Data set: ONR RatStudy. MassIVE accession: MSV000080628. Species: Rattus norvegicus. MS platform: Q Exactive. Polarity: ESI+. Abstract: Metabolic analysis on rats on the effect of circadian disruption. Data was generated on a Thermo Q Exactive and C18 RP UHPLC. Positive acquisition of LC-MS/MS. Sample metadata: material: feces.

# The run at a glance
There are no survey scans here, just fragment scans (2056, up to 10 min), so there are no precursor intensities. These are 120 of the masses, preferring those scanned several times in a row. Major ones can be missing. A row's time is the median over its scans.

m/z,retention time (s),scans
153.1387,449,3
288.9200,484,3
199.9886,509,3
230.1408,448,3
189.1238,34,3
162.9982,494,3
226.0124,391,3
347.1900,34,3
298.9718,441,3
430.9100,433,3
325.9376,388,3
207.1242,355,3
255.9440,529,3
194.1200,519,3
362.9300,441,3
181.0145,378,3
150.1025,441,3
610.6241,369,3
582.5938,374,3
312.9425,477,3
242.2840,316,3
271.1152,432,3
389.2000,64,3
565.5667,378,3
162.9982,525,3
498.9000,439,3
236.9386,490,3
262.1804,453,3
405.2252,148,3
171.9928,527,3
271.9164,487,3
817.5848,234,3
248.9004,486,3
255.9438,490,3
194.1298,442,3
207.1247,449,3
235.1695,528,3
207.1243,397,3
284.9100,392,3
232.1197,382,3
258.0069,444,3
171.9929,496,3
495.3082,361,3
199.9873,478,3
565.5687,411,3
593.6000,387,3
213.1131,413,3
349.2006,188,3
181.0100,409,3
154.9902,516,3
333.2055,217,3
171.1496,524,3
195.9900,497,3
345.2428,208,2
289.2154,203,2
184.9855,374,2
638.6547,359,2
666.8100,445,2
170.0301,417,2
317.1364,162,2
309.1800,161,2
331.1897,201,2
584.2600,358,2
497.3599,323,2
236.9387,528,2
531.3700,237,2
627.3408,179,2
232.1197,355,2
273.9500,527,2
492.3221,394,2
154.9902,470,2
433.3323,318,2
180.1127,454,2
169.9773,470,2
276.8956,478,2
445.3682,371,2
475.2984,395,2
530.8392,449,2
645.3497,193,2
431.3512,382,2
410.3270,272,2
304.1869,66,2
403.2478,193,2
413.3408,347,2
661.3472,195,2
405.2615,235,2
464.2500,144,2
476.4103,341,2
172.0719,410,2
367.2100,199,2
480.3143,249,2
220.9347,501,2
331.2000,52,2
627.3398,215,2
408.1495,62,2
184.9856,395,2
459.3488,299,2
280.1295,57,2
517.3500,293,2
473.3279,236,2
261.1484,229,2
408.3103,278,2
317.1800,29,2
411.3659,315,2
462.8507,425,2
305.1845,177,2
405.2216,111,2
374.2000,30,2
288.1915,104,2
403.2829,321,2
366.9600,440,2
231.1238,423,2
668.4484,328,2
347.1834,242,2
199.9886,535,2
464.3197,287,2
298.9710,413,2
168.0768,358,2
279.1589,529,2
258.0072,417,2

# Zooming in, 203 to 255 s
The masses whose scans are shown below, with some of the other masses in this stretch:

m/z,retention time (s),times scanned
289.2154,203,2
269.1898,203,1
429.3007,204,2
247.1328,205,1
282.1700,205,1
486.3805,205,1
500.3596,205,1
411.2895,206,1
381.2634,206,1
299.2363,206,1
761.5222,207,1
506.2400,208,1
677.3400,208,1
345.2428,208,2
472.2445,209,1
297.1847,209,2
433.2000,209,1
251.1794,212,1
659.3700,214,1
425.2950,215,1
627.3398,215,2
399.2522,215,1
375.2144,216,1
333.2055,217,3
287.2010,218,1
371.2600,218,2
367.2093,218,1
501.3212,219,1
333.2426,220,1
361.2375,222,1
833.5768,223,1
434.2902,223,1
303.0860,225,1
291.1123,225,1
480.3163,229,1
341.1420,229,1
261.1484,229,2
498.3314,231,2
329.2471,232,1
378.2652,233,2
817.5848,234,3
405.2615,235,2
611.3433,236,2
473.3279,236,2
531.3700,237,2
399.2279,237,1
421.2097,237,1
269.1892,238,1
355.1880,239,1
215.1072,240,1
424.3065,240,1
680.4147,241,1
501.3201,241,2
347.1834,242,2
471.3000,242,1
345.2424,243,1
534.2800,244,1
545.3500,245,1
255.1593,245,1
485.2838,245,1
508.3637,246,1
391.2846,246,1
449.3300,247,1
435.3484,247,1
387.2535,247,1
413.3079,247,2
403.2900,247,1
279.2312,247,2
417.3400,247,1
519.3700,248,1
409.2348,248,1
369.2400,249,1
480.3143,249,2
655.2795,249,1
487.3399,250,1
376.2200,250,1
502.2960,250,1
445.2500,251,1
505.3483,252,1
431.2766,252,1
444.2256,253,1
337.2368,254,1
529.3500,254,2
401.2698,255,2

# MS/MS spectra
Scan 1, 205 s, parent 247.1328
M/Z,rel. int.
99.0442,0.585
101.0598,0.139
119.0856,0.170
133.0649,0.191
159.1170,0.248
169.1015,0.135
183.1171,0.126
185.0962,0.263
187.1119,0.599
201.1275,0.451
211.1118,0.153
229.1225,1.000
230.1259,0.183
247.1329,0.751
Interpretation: The ion is C15H19O3+. (p = 1.00).
Peaks:
- 247.1329: C15H19O3+ (precursor)
- 229.1225: C15H17O2+
- 211.1118: C15H15O+
- 201.1275: C14H17O+
- 187.1119: C13H15O+
- 185.0962: C13H13O+
- 183.1171: C14H15+
- 169.1015: C13H13+
- 159.1170: C12H15+
- 133.0649: C9H9O+
- 119.0856: C9H11+
- 101.0598: C5H9O2+
- 99.0442: C5H7O2+

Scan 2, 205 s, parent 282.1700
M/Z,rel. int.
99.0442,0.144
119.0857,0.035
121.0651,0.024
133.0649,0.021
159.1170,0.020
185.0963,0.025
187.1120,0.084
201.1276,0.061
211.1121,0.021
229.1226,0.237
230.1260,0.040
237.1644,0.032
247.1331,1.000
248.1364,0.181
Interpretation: C15H24NO4+; most likely C15H20O4 as [M+NH4]+. No structure assigned. (p = 0.91).
Peaks:
- 247.1331: C15H19O3+
- 229.1226: C15H17O2+
- 201.1276: C14H17O+
- 187.1120: C13H15O+
- 99.0442: C5H7O2+

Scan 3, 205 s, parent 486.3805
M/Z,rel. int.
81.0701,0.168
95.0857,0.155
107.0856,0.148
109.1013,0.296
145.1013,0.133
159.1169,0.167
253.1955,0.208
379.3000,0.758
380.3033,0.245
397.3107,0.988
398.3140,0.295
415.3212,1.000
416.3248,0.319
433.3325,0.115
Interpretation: C27H52NO6+; most likely C27H48O6 as [M+NH4]+. No structure assigned. (p = 0.99). Likely class: Steroids and steroid derivatives.
Peaks:
- 433.3325: C27H45O4+
- 415.3212: C27H43O3+
- 397.3107: C27H41O2+
- 253.1955: C19H25+
- 159.1169: C12H15+
- 145.1013: C11H13+
- 109.1013: C8H13+
- 107.0856: C8H11+
- 95.0857: C7H11+
- 81.0701: C6H9+

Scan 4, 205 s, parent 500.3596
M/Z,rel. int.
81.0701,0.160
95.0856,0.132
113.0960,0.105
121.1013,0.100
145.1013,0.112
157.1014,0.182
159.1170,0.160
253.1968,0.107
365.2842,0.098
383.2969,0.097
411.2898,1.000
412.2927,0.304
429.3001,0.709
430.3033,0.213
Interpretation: C27H50NO7+; most likely C27H46O7 as [M+NH4]+. No structure assigned. (p = 0.95). Likely class: Steroids and steroid derivatives.
Peaks:
- 429.3001: C27H41O4+
- 411.2898: C27H39O3+
- 383.2969: C26H39O2+
- 365.2842: C26H37O+
- 253.1968: C19H25+
- 159.1170: C12H15+
- 157.1014: C12H13+
- 145.1013: C11H13+
- 121.1013: C9H13+
- 113.0960: C7H13O+
- 95.0856: C7H11+
- 81.0701: C6H9+

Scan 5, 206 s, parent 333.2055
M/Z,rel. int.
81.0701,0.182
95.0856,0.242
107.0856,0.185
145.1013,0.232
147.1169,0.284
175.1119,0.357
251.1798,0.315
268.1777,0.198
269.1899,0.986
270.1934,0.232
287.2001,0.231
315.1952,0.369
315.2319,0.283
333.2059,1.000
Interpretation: The ion is C20H29O4+. (p = 1.00). Likely class: Prenol lipids.
Peaks:
- 333.2059: C20H29O4+ (precursor)
- 315.1952: C20H27O3+
- 287.2001: C19H27O2+
- 269.1899: C19H25O+
- 251.1798: C19H23+
- 175.1119: C12H15O+
- 147.1169: C11H15+
- 145.1013: C11H13+
- 107.0856: C8H11+
- 95.0856: C7H11+
- 81.0701: C6H9+

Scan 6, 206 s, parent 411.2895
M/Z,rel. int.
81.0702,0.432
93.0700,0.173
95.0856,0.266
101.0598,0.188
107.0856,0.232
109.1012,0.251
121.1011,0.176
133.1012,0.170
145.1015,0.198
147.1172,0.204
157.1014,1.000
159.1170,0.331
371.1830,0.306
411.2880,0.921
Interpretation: The ion is C27H39O3+. (p = 1.00).
Peaks:
- 411.2880: C27H39O3+ (precursor)
- 159.1170: C12H15+
- 157.1014: C12H13+
- 147.1172: C11H15+
- 145.1015: C11H13+
- 133.1012: C10H13+
- 121.1011: C9H13+
- 109.1012: C8H13+
- 107.0856: C8H11+
- 101.0598: C5H9O2+
- 95.0856: C7H11+
- 93.0700: C7H9+
- 81.0702: C6H9+

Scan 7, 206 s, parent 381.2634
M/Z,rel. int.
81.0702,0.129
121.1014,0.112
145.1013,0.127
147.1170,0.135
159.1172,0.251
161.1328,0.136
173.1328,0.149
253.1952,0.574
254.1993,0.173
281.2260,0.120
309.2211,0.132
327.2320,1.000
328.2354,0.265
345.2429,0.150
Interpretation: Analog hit: Muricholic acid | CC(CCC(=O)O)C1CCC2C3C(O)C(O)C4CC(O)CCC4(C)C3CCC12C | [M+H]+ | delta -28.0313 | -C2H4. So [M+H]+ of C22H36O5. The link is tentative.
Peaks:
- 345.2429: C22H33O3+
- 327.2320: C22H31O2+
- 309.2211: C22H29O+
- 281.2260: C21H29+
- 173.1328: C13H17+
- 161.1328: C12H17+
- 159.1172: C12H15+
- 147.1170: C11H15+
- 145.1013: C11H13+
- 121.1014: C9H13+
- 81.0702: C6H9+

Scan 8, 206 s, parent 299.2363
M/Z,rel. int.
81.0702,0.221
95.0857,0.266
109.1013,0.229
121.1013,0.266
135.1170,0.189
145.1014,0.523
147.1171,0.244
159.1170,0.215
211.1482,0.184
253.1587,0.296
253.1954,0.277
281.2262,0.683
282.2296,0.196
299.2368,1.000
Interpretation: The ion is C21H31O+. (p = 1.00). Likely class: Steroids and steroid derivatives.
Peaks:
- 299.2368: C21H31O+ (precursor)
- 281.2262: C21H29+
- 253.1954: C19H25+
- 211.1482: C16H19+
- 159.1170: C12H15+
- 147.1171: C11H15+
- 145.1014: C11H13+
- 135.1170: C10H15+
- 121.1013: C9H13+
- 109.1013: C8H13+
- 95.0857: C7H11+
- 81.0702: C6H9+
Candidates for C21H32O2 [M+H-H2O]+, with the chance of each:
- 5beta-pregnan-3,20-dione, CC(=O)C1CCC2C3CCC4CC(=O)CCC4(C)C3CCC12C, p=0.29
- C=C1CCC2C3CCC4CC(C)(O)CCC4(C=O)C3CCC12C, p=0.04
- none of these, p=0.67

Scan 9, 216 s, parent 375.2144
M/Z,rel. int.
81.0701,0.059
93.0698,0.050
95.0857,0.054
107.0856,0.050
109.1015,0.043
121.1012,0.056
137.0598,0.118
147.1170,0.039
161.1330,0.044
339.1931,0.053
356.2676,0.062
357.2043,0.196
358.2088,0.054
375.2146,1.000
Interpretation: C20H32NaO5+; most likely C20H32O5 as [M+Na]+. No structure assigned. (p = 1.00).
Peaks:
- 375.2146: C20H32NaO5+ (precursor)
- 357.2043: C20H30NaO4+
- 161.1330: C12H17+
- 147.1170: C11H15+
- 137.0598: C8H9O2+
- 121.1012: C9H13+
- 109.1015: C8H13+
- 107.0856: C8H11+
- 95.0857: C7H11+
- 93.0698: C7H9+
- 81.0701: C6H9+
Candidates for C20H32O5 [M+Na]+, with the chance of each:
- PGI2, CCCCCC(O)C=CC1C(O)CC2OC(=CCCCC(=O)O)CC21, p=0.20
- CC(C)C1C=C2C(O)CC3C(C)(C(=O)O)CCCC3(C)C2(O)C(O)C1, p=0.07
- Aquilarabietic acid D, CC(C)C1(O)CCC2C(=CC(O)C3C(C)(C(=O)O)CCCC23C)C1O, p=0.04
- none of these, p=0.69

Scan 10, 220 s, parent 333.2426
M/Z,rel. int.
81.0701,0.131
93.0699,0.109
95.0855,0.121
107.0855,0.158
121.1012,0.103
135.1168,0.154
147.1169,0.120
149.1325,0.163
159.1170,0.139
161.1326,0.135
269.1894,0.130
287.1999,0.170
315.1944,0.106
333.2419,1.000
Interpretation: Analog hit: cholic acid | CC(CCC(=O)O)C1CCC2C3C(O)CC4CC(O)CCC4(C)C3CC(O)C12C | [M+H-H2O]+ | delta -58.0419 | -C3H6O. Ion formula C21H33O3+. Treat the relationship as a lead only.
Peaks:
- 333.2419: C21H33O3+ (precursor)
- 161.1326: C12H17+
- 159.1170: C12H15+
- 149.1325: C11H17+
- 147.1169: C11H15+
- 135.1168: C10H15+
- 121.1012: C9H13+
- 107.0855: C8H11+
- 95.0855: C7H11+
- 93.0699: C7H9+
- 81.0701: C6H9+

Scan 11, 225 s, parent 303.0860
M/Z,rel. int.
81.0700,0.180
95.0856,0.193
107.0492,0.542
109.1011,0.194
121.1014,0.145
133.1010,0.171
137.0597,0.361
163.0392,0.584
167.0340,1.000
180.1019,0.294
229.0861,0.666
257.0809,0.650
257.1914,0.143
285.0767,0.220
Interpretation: The ion is C16H15O6+. (p = 1.00). Likely class: Flavonoids.
Peaks:
- 285.0767: C16H13O5+
- 257.0809: C15H13O4+
- 229.0861: C14H13O3+
- 167.0340: C8H7O4+
- 163.0392: C9H7O3+
- 137.0597: C8H9O2+
- 107.0492: C7H7O+
- 81.0700: C6H9+

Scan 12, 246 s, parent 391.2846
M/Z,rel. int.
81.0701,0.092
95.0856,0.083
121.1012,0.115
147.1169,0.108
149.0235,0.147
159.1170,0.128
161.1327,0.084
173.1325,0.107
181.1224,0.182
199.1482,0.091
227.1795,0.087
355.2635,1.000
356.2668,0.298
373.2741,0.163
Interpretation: [M+H-H2O]+ of C24H40O5; probably cholic acid, CC(CCC(=O)O)C1CCC2C3C(O)CC4CC(O)CCC4(C)C3CC(O)C12C or a near isomer. (p = 0.74). Likely class: Steroids and steroid derivatives.
Peaks:
- 373.2741: C24H37O3+
- 355.2635: C24H35O2+
- 227.1795: C17H23+
- 199.1482: C15H19+
- 181.1224: C11H17O2+
- 173.1325: C13H17+
- 161.1327: C12H17+
- 159.1170: C12H15+
- 149.0235: C8H5O3+
- 147.1169: C11H15+
- 121.1012: C9H13+
- 95.0856: C7H11+
- 81.0701: C6H9+
Candidates, with the chance of each:
- cholic acid, CC(CCC(=O)O)C1CCC2C3C(O)CC4CC(O)CCC4(C)C3CC(O)C12C as [M+H-H2O]+, p=0.35
- CC(CCC(=O)O)C1CCC2C3CCC4CC(O)CCC4(C)C34OC4CC12C as [M+H]+, p=0.04
- 3beta-Hydroxy-11-oxo-5beta-cholan-24-oic Acid, CC(CCC(=O)O)C1CCC2C3CCC4CC(O)CCC4(C)C3C(=O)CC12C as [M+H]+, p=0.04
- CC(CCC(=O)O)C1CCC2C3C(O)CC4CC(O)CCC4(C)C3C(O)CC12C as [M+H-H2O]+, p=0.04
- 3alpha,12alpha,15alpha-Trihydroxy-5beta-cholan-24-oic Acid, CC(CCC(=O)O)C1CC(O)C2C3CCC4CC(O)CCC4(C)C3CC(O)C12C as [M+H-H2O]+, p=0.04
- none of these, p=0.49

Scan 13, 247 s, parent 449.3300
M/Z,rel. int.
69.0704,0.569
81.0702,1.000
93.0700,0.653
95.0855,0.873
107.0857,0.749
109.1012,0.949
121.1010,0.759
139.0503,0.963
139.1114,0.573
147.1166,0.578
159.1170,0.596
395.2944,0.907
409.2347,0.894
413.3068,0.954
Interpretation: Fragments with one fitting formula: 159.1170 C12H15+, 147.1166 C11H15+, 139.0503 C6H7N2O2+, 121.1010 C9H13+, 109.1012 C8H13+, 107.0857 C8H11+, 95.0855 C7H11+, 93.0700 C7H9+, 81.0702 C6H9+, 69.0704 C5H9+. Formula candidates: C26H46N2O2P+, score 0.08.

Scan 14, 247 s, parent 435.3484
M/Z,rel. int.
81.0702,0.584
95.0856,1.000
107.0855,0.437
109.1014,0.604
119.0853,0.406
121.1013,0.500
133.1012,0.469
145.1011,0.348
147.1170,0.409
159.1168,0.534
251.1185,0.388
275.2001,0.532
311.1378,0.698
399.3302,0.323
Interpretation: Tentative composition C27H47O4+. (p = 0.77).
Peaks:
- 275.2001: C18H27O2+
- 159.1168: C12H15+
- 147.1170: C11H15+
- 145.1011: C11H13+
- 133.1012: C10H13+
- 121.1013: C9H13+
- 119.0853: C9H11+
- 109.1014: C8H13+
- 107.0855: C8H11+
- 95.0856: C7H11+
- 81.0702: C6H9+

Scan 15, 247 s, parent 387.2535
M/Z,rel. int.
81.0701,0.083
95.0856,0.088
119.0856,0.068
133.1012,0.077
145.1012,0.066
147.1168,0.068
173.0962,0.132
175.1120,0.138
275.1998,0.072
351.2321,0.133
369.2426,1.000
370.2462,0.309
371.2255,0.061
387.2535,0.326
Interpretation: C24H35O4+; most likely C24H34O4 as [M+H]+. No structure assigned. (p = 0.88). Likely class: Steroids and steroid derivatives.
Peaks:
- 387.2535: C24H35O4+ (precursor)
- 369.2426: C24H33O3+
- 351.2321: C24H31O2+
- 275.1998: C18H27O2+
- 175.1120: C12H15O+
- 173.0962: C12H13O+
- 147.1168: C11H15+
- 145.1012: C11H13+
- 133.1012: C10H13+
- 119.0856: C9H11+
- 95.0856: C7H11+
- 81.0701: C6H9+

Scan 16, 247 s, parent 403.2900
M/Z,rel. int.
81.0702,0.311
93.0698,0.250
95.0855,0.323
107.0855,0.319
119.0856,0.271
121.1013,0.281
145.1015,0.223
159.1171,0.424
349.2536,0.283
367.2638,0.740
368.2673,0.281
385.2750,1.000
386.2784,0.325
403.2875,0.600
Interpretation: Fragments with one fitting formula: 159.1171 C12H15+, 145.1015 C11H13+, 121.1013 C9H13+, 119.0856 C9H11+, 107.0855 C8H11+, 95.0855 C7H11+, 93.0698 C7H9+, 81.0702 C6H9+.

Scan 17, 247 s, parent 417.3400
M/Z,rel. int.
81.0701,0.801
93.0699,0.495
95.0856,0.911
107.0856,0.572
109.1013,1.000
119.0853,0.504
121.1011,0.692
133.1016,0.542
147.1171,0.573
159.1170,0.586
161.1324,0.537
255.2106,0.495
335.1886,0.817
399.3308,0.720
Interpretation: Neutral losses: H2O to 399.3308. Fragments with one fitting formula: 161.1324 C12H17+, 159.1170 C12H15+, 147.1171 C11H15+, 133.1016 C10H13+, 121.1011 C9H13+, 119.0853 C9H11+, 109.1013 C8H13+, 107.0856 C8H11+, 95.0856 C7H11+, 93.0699 C7H9+, 81.0701 C6H9+.

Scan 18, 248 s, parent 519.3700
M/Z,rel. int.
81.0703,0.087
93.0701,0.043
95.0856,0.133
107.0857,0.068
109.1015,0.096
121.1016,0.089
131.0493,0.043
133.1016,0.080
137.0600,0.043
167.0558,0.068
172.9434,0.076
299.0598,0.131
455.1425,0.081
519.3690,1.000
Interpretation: Fragments with one fitting formula: 133.1016 C10H13+, 121.1016 C9H13+, 109.1015 C8H13+, 107.0857 C8H11+, 95.0856 C7H11+, 93.0701 C7H9+, 81.0703 C6H9+.

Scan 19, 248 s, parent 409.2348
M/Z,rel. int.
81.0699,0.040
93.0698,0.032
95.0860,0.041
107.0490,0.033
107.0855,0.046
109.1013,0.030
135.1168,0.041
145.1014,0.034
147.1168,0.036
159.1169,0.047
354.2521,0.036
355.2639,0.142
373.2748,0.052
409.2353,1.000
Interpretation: Comes out with scan 15, and the two masses fit one molecule, C24H34O4, as [M+H]+ there and [M+Na]+ here. The ion is then C24H34NaO4+.
Peaks:
- 409.2353: C24H34NaO4+ (precursor)
- 159.1169: C12H15+
- 147.1168: C11H15+
- 145.1014: C11H13+
- 135.1168: C10H15+
- 109.1013: C8H13+
- 107.0855: C8H11+
- 107.0490: C7H7O+
- 95.0860: C7H11+
- 93.0698: C7H9+
- 81.0699: C6H9+

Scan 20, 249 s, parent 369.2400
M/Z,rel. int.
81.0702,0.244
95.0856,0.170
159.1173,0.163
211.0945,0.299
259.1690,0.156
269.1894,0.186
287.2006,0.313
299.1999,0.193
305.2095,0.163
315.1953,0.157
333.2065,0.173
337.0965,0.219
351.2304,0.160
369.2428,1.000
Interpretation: Appears at about the same time as scan 15, and the two masses fit one molecule, C24H34O4, as [M+H]+ there and [M+H-H2O]+ here. Going by this scan only: Tentative composition C22H34NaO3+. (p = 0.69).
Peaks:
- 369.2428: C22H34NaO3+ (precursor)
- 351.2304: C22H32NaO2+
- 287.2006: C19H27O2+
- 259.1690: C17H23O2+
- 159.1173: C12H15+
- 95.0856: C7H11+
- 81.0702: C6H9+

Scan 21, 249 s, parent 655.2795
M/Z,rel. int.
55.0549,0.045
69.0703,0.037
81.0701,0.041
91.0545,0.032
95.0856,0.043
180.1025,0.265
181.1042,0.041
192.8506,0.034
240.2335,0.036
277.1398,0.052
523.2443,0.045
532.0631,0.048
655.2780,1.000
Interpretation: Fragments with one fitting formula: 95.0856 C7H11+, 91.0545 C7H7+, 81.0701 C6H9+, 69.0703 C5H9+, 55.0549 C4H7+.

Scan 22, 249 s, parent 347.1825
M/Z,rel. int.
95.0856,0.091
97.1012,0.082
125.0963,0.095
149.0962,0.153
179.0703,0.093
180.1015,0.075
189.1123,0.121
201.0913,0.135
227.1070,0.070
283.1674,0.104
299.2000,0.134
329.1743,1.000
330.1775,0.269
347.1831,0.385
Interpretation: Tentative composition C18H28NaO5+. This ion alone may not settle the call. (p = 0.51).
Peaks:
- 347.1831: C18H28NaO5+ (precursor)
- 329.1743: C18H26NaO4+
- 283.1674: C17H24NaO2+
- 227.1070: C15H15O2+
- 189.1123: C9H17O4+
- 179.0703: C10H11O3+
- 149.0962: C10H13O+
- 125.0963: C8H13O+
- 97.1012: C7H13+
- 95.0856: C7H11+

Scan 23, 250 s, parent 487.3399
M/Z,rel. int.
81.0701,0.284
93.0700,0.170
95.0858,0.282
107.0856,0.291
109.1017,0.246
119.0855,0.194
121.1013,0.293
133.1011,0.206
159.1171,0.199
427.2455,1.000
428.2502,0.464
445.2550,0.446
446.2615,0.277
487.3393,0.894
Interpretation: The ion is C30H47O5+. (p = 0.93).
Peaks:
- 487.3393: C30H47O5+ (precursor)
- 159.1171: C12H15+
- 133.1011: C10H13+
- 121.1013: C9H13+
- 119.0855: C9H11+
- 109.1017: C8H13+
- 107.0856: C8H11+
- 95.0858: C7H11+
- 93.0700: C7H9+
- 81.0701: C6H9+

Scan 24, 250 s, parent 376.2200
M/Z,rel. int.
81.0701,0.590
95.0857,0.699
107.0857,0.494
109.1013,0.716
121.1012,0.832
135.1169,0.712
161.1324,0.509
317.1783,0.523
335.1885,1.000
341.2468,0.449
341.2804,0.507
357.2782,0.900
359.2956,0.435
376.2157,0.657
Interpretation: Tentative composition C22H31O5+. What was isolated is the M+1 isotope of that ion. (p = 0.90)

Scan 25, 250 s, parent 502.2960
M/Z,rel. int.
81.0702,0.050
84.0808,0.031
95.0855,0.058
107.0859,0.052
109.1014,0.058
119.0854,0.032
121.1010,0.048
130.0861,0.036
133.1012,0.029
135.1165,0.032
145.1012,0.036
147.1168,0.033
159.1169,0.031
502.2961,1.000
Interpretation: C27H45NNaO4S+; most likely C27H45NO4S as [M+Na]+. No structure assigned. (p = 0.86). Likely class: Steroids and steroid derivatives. This ion alone may not settle the call.
Peaks:
- 502.2961: C27H45NNaO4S+ (precursor)
- 159.1169: C12H15+
- 147.1168: C11H15+
- 145.1012: C11H13+
- 135.1165: C10H15+
- 133.1012: C10H13+
- 130.0861: C6H12NO2+
- 121.1010: C9H13+
- 119.0854: C9H11+
- 109.1014: C8H13+
- 107.0859: C8H11+
- 95.0855: C7H11+
- 84.0808: C5H10N+
- 81.0702: C6H9+

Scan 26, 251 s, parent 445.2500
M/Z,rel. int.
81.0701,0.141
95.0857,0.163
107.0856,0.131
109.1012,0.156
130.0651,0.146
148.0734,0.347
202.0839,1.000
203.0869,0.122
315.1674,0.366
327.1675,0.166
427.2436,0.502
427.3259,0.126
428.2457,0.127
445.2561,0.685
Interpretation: Fragments with one fitting formula: 130.0651 C9H8N+, 109.1012 C8H13+, 107.0856 C8H11+, 95.0857 C7H11+, 81.0701 C6H9+.

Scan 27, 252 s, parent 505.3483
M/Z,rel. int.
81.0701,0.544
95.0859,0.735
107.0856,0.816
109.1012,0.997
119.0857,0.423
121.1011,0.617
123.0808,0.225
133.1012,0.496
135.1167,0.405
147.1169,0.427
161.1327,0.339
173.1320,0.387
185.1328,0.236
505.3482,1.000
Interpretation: Fragments with one fitting formula: 173.1320 C13H17+, 161.1327 C12H17+, 147.1169 C11H15+, 135.1167 C10H15+, 133.1012 C10H13+, 123.0808 C8H11O+, 121.1011 C9H13+, 119.0857 C9H11+, 109.1012 C8H13+, 107.0856 C8H11+, 95.0859 C7H11+, 81.0701 C6H9+. Formula candidates: C25H49N2O8+, score 0.26.

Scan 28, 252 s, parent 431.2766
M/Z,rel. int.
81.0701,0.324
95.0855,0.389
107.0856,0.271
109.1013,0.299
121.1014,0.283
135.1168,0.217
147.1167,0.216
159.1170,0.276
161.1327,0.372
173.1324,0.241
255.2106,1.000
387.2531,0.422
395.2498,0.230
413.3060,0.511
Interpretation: C24H40NaO5+; most likely C24H40O5 as [M+Na]+. No structure assigned. (p = 0.82). Likely class: Steroids and steroid derivatives.
Peaks:
- 255.2106: C19H27+
- 173.1324: C13H17+
- 161.1327: C12H17+
- 159.1170: C12H15+
- 147.1167: C11H15+
- 135.1168: C10H15+
- 121.1014: C9H13+
- 109.1013: C8H13+
- 107.0856: C8H11+
- 95.0855: C7H11+
- 81.0701: C6H9+
Candidates for C24H40O5 [M+Na]+, with the chance of each:
- cholic acid, CC(CCC(=O)O)C1CCC2C3C(O)CC4CC(O)CCC4(C)C3CC(O)C12C, p=0.22
- CC(C(=O)OCCO)C1CCC2C3C(O)CC4CC(O)CCC4(C)C3CCC12C, p=0.05
- 3alpha,11beta,12beta-Trihydroxy-5beta-cholan-24-oic Acid, CC(CCC(=O)O)C1CCC2C3CCC4CC(O)CCC4(C)C3C(O)C(O)C12C, p=0.04
- 6a,12a-Dihydroxylithocholic acid, CC(CCC(=O)O)C1CCC2C3CC(O)C4CC(O)CCC4(C)C3CC(O)C12C, p=0.04
- 1,3,12-Trihydroxycholan-24-oic acid, CC(CCC(=O)O)C1CCC2C3CCC4CC(O)CC(O)C4(C)C3CC(O)C12C, p=0.03
- none of these, p=0.62

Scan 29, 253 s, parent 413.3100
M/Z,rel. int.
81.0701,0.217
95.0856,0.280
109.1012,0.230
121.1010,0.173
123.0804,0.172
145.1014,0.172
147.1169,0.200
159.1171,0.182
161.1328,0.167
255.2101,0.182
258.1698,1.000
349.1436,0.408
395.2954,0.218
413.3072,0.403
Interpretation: Fragments with one fitting formula: 161.1328 C12H17+, 159.1171 C12H15+, 147.1169 C11H15+, 145.1014 C11H13+, 121.1010 C9H13+, 109.1012 C8H13+, 95.0856 C7H11+, 81.0701 C6H9+.

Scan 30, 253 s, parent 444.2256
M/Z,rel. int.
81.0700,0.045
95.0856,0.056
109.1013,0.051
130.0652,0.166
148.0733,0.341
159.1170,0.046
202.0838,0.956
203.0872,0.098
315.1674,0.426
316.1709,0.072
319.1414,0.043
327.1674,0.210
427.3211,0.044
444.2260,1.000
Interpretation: Tentative composition C25H31N3NaO3+. A better scan would help confirm this. (p = 0.84).
Peaks:
- 444.2260: C25H31N3NaO3+ (precursor)
- 327.1674: C17H24N2NaO3+
- 319.1414: C18H20N2NaO2+
- 315.1674: C16H24N2NaO3+
- 202.0838: C10H13NNaO2+
- 159.1170: C12H15+
- 148.0733: C7H11NNaO+
- 130.0652: C9H8N+
- 109.1013: C8H13+
- 95.0856: C7H11+
- 81.0700: C6H9+

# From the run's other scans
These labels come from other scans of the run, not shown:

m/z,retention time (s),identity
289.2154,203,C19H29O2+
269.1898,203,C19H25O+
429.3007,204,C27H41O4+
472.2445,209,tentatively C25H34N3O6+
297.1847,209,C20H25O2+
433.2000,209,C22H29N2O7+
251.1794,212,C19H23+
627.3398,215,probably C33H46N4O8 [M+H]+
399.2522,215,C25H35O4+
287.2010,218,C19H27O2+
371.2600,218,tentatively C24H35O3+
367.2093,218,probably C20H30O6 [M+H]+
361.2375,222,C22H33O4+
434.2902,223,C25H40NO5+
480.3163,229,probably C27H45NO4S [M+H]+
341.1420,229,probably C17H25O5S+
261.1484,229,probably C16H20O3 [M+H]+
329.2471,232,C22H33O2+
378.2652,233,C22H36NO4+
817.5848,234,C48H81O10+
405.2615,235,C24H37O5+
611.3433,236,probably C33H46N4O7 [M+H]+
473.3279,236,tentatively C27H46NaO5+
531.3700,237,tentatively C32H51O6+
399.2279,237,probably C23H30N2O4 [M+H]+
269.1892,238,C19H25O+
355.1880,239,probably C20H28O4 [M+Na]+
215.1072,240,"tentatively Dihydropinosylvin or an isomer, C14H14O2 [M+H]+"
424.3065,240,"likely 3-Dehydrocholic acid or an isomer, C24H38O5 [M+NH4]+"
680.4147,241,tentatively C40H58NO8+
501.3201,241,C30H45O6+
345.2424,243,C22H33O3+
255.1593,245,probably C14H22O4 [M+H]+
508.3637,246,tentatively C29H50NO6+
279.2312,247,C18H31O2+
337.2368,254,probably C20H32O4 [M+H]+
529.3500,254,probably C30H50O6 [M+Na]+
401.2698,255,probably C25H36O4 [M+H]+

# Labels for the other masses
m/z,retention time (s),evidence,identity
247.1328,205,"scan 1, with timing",probably [M+H-H2O]+ of the molecule that gives 282.1700 (C15H20O4)
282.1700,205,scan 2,probably C15H20O4 [M+NH4]+
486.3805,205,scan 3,probably C27H48O6 [M+NH4]+
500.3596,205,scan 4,probably C27H46O7 [M+NH4]+
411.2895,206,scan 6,C27H39O3+
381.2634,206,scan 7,probably C22H36O5 [M+H]+
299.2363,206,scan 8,C21H31O+
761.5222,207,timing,probably [2M+H]+ of the molecule that gives 381.2634 (C22H36O5)
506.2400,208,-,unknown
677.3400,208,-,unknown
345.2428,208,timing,probably [M+H-2H2O]+ of the molecule that gives 381.2634 (C22H36O5)
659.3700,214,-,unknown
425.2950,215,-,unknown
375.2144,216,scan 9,probably C20H32O5 [M+Na]+
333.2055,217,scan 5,C20H29O4+
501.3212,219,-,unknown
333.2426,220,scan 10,C21H33O3+
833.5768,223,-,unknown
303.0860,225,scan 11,C16H15O6+
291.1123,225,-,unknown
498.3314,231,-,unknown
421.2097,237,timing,probably [M+Na]+ of the molecule that gives 399.2279 (C23H30N2O4)
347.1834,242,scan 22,tentatively C18H28NaO5+
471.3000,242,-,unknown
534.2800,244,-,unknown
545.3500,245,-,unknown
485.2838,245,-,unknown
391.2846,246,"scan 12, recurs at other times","likely cholic acid or an isomer, C24H40O5 [M+H-H2O]+ (perhaps background, or a peak's tail)"
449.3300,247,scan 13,unknown
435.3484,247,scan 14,tentatively C27H47O4+
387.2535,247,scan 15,probably C24H34O4 [M+H]+
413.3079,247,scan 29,unknown
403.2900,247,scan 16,unknown
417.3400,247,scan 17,unknown
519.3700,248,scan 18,unknown
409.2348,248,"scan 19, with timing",probably [M+Na]+ of the molecule that gives 387.2535 (C24H34O4)
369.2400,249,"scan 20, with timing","tentatively C22H34NaO3+, though it may just be [M+H-H2O]+ of the molecule that gives 387.2535 (C24H34O4)"
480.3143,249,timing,probably [M+H]+ of the molecule that gives 502.2960 (C27H45NO4S)
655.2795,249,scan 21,unknown
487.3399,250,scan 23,C30H47O5+
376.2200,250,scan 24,perhaps an isotope peak of C22H31O5+
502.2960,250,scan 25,probably C27H45NO4S [M+Na]+
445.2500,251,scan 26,unknown
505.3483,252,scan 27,unknown
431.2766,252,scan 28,probably C24H40O5 [M+Na]+
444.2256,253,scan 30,tentatively C25H31N3NaO3+

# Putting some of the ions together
- At 205 s, 2 masses probably come from one molecule, C15H20O4: 282.1700 [M+NH4]+ and 247.1328 [M+H-H2O]+.
- At 206 s, 3 masses probably come from one molecule, C22H36O5: 381.2634 [M+H]+, 345.2428 [M+H-2H2O]+ and 761.5222 [2M+H]+.
- At 237 s, 2 masses probably come from one molecule, C23H30N2O4: 399.2279 [M+H]+ and 421.2097 [M+Na]+.
- At 247 s, 2 masses probably come from one molecule, C24H34O4: 387.2535 [M+H]+ and 409.2348 [M+Na]+.
- At 250 s, 2 masses probably come from one molecule, C27H45NO4S: 502.2960 [M+Na]+ and 480.3143 [M+H]+.